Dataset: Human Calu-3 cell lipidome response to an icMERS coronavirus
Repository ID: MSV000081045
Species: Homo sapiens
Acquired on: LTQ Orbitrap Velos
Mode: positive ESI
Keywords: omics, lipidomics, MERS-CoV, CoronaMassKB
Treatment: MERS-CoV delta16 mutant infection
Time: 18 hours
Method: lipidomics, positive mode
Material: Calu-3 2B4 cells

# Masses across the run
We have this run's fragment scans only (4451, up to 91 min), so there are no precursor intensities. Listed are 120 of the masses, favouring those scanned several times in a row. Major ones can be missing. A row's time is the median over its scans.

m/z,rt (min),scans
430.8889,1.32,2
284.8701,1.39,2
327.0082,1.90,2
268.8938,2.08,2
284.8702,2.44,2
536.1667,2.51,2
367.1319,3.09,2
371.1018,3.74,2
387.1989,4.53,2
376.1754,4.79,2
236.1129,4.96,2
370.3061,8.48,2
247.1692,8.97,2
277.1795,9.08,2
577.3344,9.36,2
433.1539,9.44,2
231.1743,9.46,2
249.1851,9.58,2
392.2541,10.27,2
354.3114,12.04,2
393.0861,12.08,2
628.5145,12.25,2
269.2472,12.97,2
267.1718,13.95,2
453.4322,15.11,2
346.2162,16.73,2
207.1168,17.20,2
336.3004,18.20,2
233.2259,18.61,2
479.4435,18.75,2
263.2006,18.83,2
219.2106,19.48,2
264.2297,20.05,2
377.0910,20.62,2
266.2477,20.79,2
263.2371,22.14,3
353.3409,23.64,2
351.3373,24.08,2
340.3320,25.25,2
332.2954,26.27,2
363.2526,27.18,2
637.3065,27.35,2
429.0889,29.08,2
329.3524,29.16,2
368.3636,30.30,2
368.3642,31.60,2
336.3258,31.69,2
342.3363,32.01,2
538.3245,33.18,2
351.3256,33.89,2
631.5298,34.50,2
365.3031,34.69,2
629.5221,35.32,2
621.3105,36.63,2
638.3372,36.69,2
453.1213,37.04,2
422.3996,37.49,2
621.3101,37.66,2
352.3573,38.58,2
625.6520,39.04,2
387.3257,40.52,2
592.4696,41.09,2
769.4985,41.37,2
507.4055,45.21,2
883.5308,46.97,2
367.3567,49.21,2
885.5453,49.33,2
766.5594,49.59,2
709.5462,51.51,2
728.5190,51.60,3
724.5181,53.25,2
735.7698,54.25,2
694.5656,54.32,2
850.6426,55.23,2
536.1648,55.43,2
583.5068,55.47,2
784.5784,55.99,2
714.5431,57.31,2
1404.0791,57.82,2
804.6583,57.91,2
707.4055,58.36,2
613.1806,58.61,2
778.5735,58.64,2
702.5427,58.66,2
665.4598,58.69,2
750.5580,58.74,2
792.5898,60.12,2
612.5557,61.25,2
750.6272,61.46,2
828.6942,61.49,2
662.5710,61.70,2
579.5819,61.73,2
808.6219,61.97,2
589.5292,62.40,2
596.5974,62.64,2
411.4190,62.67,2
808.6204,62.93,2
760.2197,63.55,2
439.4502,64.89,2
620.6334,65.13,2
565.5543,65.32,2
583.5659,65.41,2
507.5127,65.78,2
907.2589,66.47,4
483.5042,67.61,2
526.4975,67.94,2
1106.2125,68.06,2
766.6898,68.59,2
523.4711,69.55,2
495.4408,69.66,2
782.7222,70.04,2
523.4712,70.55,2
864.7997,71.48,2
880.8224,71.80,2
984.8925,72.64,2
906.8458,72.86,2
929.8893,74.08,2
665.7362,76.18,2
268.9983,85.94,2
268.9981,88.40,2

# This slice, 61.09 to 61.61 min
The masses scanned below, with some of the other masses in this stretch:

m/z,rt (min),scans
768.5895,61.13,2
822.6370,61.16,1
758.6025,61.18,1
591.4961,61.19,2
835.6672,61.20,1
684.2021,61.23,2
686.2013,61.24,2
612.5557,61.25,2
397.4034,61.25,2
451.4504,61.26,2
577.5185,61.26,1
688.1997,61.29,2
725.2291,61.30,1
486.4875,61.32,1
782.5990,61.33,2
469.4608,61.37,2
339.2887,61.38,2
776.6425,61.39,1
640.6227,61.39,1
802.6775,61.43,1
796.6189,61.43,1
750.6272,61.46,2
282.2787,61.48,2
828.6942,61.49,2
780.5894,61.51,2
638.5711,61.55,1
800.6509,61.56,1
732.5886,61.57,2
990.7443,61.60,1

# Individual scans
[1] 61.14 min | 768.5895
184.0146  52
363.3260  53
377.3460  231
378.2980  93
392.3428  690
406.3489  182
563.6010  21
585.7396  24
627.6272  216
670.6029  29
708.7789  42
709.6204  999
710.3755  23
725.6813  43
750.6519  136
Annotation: Best ion formula, uncertain: C44H83NO7P+. This scan alone may not settle the call.

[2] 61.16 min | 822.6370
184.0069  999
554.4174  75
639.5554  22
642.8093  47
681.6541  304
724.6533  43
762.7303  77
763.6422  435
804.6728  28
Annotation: Best ion formula, uncertain: C48H89NO7P+. This scan alone may not settle the call. Confidence 0.67.
Peak formulas, by exact mass:
  554.4174: C28H61NO7P+
  681.6541: C47H85O2+ (CH4NO5P lost)

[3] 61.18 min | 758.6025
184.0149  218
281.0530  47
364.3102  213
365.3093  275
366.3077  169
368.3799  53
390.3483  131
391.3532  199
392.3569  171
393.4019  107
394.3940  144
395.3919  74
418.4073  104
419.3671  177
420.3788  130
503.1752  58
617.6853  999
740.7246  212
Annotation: Best ion formula, uncertain: C43H85NO7P+. This scan alone may not settle the call.

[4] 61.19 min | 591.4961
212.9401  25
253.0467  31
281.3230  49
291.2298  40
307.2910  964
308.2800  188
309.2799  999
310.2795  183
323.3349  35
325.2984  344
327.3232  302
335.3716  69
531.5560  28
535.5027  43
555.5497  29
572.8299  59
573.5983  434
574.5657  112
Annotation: The ion is C35H68NaO5+. This scan alone may not settle the call.

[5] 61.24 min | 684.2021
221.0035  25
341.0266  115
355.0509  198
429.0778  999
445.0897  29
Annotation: Reads as siloxane background ion. This scan alone may not settle the call. Confidence 0.93.

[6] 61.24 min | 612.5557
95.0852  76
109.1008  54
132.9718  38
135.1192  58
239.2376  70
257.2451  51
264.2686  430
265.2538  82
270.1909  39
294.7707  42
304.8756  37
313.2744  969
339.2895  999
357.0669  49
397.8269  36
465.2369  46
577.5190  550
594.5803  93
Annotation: The ion is C37H74NO5+. Confidence 1.00. Class: Glycerolipids.
Peak formulas, by exact mass:
  95.0852: C7H11+
  109.1008: C8H13+
  239.2376: C16H31O+
  264.2686: C18H34N+
  265.2538: C18H33O+
  313.2744: C19H37O3+
  339.2895: C21H39O3+
  577.5190: C37H69O4+ (H2O + NH3 lost)

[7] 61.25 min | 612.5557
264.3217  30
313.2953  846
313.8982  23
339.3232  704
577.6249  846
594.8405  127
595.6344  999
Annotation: Best ion formula, uncertain: C37H74NO5+. This scan alone may not settle the call. Some main peaks are unassigned, so the spectrum may be mixed.

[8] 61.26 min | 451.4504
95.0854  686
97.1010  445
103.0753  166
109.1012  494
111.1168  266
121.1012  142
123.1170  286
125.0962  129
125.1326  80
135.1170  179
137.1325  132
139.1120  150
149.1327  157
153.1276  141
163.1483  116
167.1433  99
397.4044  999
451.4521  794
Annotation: Best ion formula, uncertain: C30H59O2+. This ion alone may not settle the call. Confidence 0.59.
Peak formulas, by exact mass:
  95.0854: C7H11+
  97.1010: C7H13+
  103.0753: C5H11O2+
  109.1012: C8H13+
  111.1168: C8H15+
  121.1012: C9H13+
  123.1170: C9H15+
  125.0962: C8H13O+
  125.1326: C9H17+
  135.1170: C10H15+
  137.1325: C10H17+
  139.1120: C9H15O+
  149.1327: C11H17+
  153.1276: C10H17O+
  163.1483: C12H19+
  167.1433: C11H19O+
  397.4044: C26H53O2+ (C4H6 lost)
  451.4521: precursor

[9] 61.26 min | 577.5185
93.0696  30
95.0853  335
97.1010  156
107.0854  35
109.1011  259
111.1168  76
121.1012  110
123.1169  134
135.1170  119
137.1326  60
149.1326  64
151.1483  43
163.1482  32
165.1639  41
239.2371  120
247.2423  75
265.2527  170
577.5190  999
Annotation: The ion is C37H69O4+. Confidence 1.00. Class: Glycerolipids.
Peak formulas, by exact mass:
  93.0696: C7H9+
  95.0853: C7H11+
  97.1010: C7H13+
  107.0854: C8H11+
  109.1011: C8H13+
  111.1168: C8H15+
  121.1012: C9H13+
  123.1169: C9H15+
  135.1170: C10H15+
  137.1326: C10H17+
  149.1326: C11H17+
  151.1483: C11H19+
  163.1482: C12H19+
  165.1639: C12H21+
  239.2371: C16H31O+
  247.2423: C18H31+
  265.2527: C18H33O+
  577.5190: precursor

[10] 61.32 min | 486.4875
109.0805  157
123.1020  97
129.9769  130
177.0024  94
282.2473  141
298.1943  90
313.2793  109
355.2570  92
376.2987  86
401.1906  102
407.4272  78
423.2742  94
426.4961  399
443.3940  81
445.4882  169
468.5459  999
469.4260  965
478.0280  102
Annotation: Best ion formula, uncertain: C30H64NO3+. This scan alone may not settle the call.

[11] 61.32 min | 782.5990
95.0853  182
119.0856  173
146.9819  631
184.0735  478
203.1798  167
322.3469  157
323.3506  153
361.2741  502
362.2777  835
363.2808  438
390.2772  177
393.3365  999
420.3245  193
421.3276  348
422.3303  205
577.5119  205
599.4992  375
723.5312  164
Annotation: Best ion formula, uncertain: C45H83NO7P+. The selected precursor is its M+2 isotope peak. Confidence 0.61.

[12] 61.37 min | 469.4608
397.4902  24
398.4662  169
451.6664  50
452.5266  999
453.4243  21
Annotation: Best ion formula, uncertain: C30H61O3+. This scan alone may not settle the call. Some main peaks are unassigned, so the spectrum may be mixed.

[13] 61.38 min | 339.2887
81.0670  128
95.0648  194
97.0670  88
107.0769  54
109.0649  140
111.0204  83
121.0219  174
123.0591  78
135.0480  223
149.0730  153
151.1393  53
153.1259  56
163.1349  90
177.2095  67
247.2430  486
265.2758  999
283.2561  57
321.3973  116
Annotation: The ion is C21H39O3+. This scan alone may not settle the call.

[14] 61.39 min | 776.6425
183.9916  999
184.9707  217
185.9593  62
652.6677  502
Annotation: Best ion formula, uncertain: C44H89NO7P+. The selected precursor is its M+2 isotope peak. Confidence 0.53.

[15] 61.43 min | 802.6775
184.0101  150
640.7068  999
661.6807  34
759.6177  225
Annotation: The ion is C46H92NO9+. This scan alone may not settle the call.

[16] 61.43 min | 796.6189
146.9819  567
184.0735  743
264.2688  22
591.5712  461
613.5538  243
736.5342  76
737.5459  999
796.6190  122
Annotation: Best ion formula, uncertain: C44H88NNaO7P+. Confidence 0.80. Class: Glycerophospholipids.
Peak formulas, by exact mass:
  146.9819: C2H5NaO4P+
  737.5459: C41H79NaO7P+ (C3H9N lost)
  796.6190: precursor

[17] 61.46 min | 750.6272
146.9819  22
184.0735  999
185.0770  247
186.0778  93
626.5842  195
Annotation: Best ion formula, uncertain: C42H87NO7P+. The selected precursor is its M+2 isotope peak. Confidence 0.52.

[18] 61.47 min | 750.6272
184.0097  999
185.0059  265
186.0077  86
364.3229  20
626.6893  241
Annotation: Best ion formula, uncertain: C42H87NO7P+. The selected precursor is its M+2 isotope peak.

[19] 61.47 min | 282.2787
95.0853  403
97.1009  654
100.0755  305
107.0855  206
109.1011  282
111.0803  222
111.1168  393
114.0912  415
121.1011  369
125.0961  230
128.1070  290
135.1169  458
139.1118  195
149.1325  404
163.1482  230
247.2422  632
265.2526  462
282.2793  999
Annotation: FA 18:1 amide, C18H35NO, [M+H]+ (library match). The chain is known only by its carbons and double bonds. Compound class: fatty acid amide.
Peak formulas, by exact mass:
  95.0853: C7H11+ (C11H25NO lost)
  97.1009: C7H13+ (C11H23NO lost)
  100.0755: C5H10NO+ (C13H26 lost)
  107.0855: C8H11+
  109.1011: C8H13+ (C10H23NO lost)
  111.0803: C7H11O+ (C11H25N lost)
  111.1168: C8H15+ (C10H21NO lost)
  114.0912: C6H12NO+ (C12H24 lost)
  121.1011: C9H13+
  125.0961: C8H13O+ (C10H23N lost)
  128.1070: C7H14NO+ (C11H22 lost)
  135.1169: C10H15+
  139.1118: C9H15O+ (C9H21N lost)
  149.1325: C11H17+
  247.2422: C18H31+ (H2O + NH3 lost)
  265.2526: C18H33O+ (NH3 lost)
  282.2793: precursor

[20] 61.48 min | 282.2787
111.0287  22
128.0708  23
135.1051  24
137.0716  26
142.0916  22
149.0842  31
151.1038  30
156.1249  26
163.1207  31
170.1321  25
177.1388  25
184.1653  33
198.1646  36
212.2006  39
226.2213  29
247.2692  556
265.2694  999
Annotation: The ion is C18H36NO+. This scan alone may not settle the call. Some main peaks are unassigned, so the spectrum may be mixed.

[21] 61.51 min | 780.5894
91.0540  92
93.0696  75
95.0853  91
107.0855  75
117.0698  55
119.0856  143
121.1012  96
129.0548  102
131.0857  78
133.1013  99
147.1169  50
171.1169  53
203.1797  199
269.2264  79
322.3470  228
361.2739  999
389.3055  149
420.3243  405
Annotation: The ion is C45H83NO7P+. Confidence 1.00. Class: Glycerophospholipids.
Peak formulas, by exact mass:
  91.0540: C7H7+
  93.0696: C7H9+
  95.0853: C7H11+
  107.0855: C8H11+
  117.0698: C9H9+
  119.0856: C9H11+
  121.1012: C9H13+
  129.0548: C6H9O3+
  131.0857: C10H11+
  133.1013: C10H13+
  147.1169: C11H15+
  171.1169: C13H15+
  203.1797: C15H23+
  269.2264: C20H29+
  322.3470: C22H44N+
  361.2739: C23H37O3+
  389.3055: C25H41O3+
  420.3243: C22H47NO4P+

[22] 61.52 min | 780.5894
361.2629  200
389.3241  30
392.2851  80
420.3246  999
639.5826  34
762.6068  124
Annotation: Best ion formula, uncertain: C45H83NO7P+. This scan alone may not settle the call. Confidence 0.73.
Peak formulas, by exact mass:
  361.2629: C22H35NO3+•

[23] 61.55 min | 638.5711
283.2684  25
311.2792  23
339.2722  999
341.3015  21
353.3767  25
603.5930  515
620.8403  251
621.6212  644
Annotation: Best ion formula, uncertain: C39H76NO5+. Some main peaks are unassigned, so the spectrum may be mixed.

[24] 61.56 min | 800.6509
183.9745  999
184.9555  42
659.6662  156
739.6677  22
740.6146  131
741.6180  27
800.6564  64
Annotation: Best ion formula, uncertain: C46H91NO7P+. This scan alone may not settle the call. Some main peaks are unassigned, so the spectrum may be mixed.

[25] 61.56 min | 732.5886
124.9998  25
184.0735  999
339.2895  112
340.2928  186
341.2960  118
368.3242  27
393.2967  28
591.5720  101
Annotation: Best ion formula, uncertain: C41H83NO7P+. Confidence 0.81. Class: Glycerophospholipids.
Peak formulas, by exact mass:
  184.0735: C5H15NO4P+
  339.2895: C21H39O3+
  591.5720: C39H75O3+ (C2H8NO4P lost)

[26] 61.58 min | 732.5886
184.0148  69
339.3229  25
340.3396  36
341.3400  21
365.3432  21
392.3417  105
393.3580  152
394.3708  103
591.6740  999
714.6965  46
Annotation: Best ion formula, uncertain: C41H83NO7P+. This scan alone may not settle the call. Some main peaks are unassigned, so the spectrum may be mixed.

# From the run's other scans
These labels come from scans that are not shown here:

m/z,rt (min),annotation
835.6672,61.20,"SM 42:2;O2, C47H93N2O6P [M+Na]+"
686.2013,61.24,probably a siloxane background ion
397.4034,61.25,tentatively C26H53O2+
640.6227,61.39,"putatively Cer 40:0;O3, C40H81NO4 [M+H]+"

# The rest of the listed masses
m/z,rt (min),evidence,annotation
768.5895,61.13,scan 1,tentatively C44H83NO7P+
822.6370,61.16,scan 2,tentatively C48H89NO7P+
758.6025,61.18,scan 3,tentatively C43H85NO7P+
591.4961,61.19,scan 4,probably C35H68NaO5+
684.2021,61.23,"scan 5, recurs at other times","probably a siloxane background ion (perhaps background, or a peak's tail)"
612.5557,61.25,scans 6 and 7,C37H74NO5+
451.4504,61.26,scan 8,tentatively C30H59O2+
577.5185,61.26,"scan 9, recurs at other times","C37H69O4+ (perhaps background, or a peak's tail)"
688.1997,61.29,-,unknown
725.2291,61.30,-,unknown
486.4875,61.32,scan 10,tentatively C30H64NO3+
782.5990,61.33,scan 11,perhaps an isotope peak of C45H83NO7P+
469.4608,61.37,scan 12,tentatively C30H61O3+ (the spectrum may be mixed)
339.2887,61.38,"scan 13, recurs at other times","probably C21H39O3+ (perhaps background, or a peak's tail)"
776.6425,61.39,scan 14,perhaps an isotope peak of C44H89NO7P+
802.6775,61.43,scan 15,probably C46H92NO9+
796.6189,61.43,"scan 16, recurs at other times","tentatively C44H88NNaO7P+ (perhaps background, or a peak's tail)"
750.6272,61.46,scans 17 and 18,perhaps an isotope peak of C42H87NO7P+
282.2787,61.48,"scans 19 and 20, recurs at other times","putatively FA 18:1 amide, C18H35NO [M+H]+, usually a lab contaminant (perhaps background, or a peak's tail)"
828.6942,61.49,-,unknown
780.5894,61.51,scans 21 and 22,C45H83NO7P+
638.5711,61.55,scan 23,tentatively C39H76NO5+ (the spectrum may be mixed)
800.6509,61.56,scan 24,tentatively C46H91NO7P+ (the spectrum may be mixed)
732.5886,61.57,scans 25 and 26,tentatively C41H83NO7P+
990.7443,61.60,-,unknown